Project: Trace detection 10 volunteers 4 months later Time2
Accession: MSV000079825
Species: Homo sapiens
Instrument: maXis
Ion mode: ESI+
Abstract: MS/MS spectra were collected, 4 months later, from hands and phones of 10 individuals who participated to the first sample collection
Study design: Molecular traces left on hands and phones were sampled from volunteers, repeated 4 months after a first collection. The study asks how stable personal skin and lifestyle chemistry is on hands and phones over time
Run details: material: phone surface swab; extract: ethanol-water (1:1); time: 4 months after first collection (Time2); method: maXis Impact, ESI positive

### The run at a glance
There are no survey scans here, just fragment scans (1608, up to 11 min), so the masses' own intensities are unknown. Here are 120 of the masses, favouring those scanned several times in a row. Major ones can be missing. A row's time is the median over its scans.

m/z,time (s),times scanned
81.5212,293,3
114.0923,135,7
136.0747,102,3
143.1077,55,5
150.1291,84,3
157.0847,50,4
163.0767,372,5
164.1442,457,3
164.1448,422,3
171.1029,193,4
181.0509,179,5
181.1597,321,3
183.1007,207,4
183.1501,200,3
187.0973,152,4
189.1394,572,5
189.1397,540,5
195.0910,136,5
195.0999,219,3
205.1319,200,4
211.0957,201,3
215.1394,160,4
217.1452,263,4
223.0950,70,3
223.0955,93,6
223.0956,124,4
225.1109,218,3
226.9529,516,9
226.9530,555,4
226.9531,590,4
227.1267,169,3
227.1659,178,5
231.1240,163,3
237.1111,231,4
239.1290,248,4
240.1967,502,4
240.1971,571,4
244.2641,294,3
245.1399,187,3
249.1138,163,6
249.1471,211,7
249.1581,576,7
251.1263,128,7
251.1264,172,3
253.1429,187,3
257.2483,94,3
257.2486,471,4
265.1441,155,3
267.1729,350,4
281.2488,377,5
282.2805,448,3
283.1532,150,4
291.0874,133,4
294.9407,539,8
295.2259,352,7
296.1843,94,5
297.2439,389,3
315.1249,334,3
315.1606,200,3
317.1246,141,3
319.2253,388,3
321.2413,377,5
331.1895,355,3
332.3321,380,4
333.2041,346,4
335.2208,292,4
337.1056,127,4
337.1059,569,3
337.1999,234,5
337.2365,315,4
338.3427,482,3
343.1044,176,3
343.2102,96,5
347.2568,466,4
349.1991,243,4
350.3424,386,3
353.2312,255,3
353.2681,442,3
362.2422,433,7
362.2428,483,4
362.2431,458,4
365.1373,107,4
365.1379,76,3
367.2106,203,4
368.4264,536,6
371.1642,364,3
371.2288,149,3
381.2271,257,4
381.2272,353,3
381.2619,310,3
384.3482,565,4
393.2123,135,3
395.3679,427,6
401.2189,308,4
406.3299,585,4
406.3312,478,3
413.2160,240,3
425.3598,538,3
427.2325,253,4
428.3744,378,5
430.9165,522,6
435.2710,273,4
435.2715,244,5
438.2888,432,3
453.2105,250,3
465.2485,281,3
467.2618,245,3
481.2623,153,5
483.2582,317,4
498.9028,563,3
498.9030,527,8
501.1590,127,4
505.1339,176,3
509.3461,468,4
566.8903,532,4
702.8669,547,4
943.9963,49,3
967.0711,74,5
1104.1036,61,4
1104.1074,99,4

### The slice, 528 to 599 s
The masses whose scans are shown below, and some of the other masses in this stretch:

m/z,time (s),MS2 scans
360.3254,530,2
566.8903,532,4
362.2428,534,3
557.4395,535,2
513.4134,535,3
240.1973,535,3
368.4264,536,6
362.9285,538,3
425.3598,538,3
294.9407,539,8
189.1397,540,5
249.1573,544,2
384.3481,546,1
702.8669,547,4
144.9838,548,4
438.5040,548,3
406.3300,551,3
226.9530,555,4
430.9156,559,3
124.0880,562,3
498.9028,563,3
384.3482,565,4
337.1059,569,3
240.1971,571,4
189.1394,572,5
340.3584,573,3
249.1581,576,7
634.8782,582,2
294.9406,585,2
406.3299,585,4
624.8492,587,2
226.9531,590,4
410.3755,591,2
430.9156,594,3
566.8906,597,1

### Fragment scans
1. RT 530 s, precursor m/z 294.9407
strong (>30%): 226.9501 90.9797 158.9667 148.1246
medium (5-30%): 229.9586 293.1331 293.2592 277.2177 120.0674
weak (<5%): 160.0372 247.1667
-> Reads as salt cluster ion.

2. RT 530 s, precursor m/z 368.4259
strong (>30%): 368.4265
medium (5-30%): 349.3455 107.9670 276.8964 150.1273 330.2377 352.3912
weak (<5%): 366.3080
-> Best ion formula, uncertain: C25H54N+.

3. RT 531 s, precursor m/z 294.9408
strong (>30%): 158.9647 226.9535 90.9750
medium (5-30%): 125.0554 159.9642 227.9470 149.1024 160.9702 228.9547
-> Reads as salt cluster ion.

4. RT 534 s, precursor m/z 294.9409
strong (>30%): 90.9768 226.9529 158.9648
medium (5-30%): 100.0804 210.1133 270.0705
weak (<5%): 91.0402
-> Reads as salt cluster ion.

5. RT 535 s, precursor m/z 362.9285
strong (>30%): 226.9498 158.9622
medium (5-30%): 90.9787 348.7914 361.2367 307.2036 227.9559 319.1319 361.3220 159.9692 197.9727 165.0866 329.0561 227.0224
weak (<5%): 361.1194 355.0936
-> Reads as salt cluster ion. A better scan would help confirm this.

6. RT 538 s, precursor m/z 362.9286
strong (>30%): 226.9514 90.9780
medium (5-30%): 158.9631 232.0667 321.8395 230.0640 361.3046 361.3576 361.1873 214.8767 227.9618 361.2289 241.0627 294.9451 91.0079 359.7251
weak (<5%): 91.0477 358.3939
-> Reads as salt cluster ion. A better scan would help confirm this.

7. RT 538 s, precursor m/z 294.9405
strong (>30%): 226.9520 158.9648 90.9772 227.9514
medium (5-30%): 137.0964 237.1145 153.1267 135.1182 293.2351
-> Reads as salt cluster ion.

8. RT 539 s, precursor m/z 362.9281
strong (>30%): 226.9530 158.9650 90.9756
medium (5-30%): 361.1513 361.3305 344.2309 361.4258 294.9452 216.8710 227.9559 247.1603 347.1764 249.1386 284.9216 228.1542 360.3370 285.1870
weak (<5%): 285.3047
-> Reads as salt cluster ion.

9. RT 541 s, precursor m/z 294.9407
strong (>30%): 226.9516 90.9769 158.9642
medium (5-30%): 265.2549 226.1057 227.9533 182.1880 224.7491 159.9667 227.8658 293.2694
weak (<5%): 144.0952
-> Reads as salt cluster ion.

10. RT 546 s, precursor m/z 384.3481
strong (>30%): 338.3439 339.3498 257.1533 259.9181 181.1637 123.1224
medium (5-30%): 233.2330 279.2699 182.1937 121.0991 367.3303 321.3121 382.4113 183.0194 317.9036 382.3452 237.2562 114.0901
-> Best ion formula, uncertain: C23H46NO3+.

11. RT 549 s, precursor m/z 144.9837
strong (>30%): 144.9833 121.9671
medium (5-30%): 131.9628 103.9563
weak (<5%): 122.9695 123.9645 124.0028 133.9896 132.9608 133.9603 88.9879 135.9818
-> Best ion formula, uncertain: C5H2N2NaS+. A better scan would help confirm this. Some main peaks are unassigned, so the spectrum may be mixed.

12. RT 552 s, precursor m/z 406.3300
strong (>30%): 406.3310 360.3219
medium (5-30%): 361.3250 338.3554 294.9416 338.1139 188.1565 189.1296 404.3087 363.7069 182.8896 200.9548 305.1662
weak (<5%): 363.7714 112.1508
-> Best ion formula, uncertain: C23H45NNaO3+. Another ion of the same compound would help confirm this.

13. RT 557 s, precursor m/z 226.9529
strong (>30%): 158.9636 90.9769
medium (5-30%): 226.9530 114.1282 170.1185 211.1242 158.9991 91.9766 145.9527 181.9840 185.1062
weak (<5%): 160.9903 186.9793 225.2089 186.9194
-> Reads as salt cluster ion.

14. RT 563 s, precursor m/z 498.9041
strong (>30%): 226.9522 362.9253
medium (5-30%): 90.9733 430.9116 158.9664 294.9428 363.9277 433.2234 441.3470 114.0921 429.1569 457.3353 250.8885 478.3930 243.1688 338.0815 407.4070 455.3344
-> Reads as salt cluster ion. A better scan would help confirm this.

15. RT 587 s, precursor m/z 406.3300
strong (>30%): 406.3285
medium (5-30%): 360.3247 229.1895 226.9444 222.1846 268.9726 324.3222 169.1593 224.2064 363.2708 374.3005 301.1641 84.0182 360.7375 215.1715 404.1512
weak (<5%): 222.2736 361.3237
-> Best ion formula, uncertain: C25H44NO3+. A better scan would help confirm this.

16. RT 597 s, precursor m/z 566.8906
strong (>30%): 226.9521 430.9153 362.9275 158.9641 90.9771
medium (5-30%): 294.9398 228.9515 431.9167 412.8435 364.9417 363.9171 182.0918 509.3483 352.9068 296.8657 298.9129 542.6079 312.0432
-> Reads as salt cluster ion.

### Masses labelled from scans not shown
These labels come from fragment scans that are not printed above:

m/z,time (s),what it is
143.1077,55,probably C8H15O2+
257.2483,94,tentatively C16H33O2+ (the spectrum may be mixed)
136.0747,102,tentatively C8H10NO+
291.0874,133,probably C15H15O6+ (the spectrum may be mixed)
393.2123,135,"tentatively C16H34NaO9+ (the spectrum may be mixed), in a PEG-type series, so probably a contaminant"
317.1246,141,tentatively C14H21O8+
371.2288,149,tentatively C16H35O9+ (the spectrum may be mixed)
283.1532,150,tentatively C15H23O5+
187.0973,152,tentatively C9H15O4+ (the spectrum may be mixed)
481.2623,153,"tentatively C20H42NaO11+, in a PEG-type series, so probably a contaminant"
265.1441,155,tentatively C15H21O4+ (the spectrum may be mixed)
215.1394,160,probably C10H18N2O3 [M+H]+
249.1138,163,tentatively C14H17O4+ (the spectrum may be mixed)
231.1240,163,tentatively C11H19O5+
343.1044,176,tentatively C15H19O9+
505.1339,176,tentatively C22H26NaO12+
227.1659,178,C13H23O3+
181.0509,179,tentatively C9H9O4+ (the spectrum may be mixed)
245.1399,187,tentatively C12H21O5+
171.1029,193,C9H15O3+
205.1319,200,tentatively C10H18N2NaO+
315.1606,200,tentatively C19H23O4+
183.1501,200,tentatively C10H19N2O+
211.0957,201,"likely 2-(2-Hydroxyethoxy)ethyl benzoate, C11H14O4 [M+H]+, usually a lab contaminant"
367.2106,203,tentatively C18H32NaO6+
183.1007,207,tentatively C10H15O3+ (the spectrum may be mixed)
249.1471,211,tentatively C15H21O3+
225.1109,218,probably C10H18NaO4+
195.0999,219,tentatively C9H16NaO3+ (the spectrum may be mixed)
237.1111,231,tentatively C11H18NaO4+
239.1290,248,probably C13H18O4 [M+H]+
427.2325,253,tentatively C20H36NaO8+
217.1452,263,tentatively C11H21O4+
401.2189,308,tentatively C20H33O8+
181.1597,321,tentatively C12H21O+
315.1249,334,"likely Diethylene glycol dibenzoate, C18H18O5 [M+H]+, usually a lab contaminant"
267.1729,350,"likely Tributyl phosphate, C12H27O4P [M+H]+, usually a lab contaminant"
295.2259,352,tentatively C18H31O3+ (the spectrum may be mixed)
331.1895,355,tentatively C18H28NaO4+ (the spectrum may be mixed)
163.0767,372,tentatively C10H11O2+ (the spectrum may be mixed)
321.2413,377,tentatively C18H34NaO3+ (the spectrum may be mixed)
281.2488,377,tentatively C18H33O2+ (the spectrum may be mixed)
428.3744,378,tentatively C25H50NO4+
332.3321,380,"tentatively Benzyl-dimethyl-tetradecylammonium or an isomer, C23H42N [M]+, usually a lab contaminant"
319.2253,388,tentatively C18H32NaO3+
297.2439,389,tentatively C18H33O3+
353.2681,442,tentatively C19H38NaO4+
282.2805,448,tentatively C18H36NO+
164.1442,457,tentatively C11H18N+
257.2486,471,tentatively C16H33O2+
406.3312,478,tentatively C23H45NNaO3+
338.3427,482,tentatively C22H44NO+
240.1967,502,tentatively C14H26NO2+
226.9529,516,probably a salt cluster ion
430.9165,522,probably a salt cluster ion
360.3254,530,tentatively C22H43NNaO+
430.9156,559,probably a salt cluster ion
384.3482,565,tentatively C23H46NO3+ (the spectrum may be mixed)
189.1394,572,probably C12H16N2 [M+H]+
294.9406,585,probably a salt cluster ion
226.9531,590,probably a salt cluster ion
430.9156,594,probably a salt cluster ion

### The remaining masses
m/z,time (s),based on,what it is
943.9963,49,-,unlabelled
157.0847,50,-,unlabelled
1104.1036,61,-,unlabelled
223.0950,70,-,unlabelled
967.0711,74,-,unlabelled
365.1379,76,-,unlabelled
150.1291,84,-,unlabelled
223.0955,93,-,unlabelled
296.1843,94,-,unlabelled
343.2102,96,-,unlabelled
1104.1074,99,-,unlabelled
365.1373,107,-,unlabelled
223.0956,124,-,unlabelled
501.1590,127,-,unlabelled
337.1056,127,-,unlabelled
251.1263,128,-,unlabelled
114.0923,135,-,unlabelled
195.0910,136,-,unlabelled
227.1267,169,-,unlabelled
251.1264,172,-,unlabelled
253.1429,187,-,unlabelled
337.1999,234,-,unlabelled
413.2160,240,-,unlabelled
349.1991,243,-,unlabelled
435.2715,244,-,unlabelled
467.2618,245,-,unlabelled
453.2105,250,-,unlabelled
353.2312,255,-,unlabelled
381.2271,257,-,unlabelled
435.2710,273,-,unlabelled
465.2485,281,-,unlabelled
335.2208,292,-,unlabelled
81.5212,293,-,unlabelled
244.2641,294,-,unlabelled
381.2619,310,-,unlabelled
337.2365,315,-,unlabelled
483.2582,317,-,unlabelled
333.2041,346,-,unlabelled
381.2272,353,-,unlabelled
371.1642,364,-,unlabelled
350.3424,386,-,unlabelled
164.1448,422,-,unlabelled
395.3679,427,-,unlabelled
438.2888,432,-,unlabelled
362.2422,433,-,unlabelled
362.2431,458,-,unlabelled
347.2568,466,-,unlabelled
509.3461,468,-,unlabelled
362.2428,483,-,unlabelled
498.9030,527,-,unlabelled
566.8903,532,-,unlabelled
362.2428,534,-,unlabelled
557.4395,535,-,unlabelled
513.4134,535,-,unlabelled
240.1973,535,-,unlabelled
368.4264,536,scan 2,tentatively C25H54N+
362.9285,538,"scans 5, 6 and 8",probably a salt cluster ion
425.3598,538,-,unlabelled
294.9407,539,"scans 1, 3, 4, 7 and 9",probably a salt cluster ion
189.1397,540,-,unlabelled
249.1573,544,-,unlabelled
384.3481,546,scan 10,tentatively C23H46NO3+
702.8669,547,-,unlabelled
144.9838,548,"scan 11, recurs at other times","tentatively C5H2N2NaS+ (the spectrum may be mixed) (perhaps background, or a peak's tail)"
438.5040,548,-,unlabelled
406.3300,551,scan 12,tentatively C23H45NNaO3+
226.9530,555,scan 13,probably a salt cluster ion
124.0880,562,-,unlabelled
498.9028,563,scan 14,probably a salt cluster ion
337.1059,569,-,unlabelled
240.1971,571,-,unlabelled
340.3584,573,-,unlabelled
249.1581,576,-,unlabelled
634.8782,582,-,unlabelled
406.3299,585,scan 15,tentatively C25H44NO3+
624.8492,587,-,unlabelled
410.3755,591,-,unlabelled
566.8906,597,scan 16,probably a salt cluster ion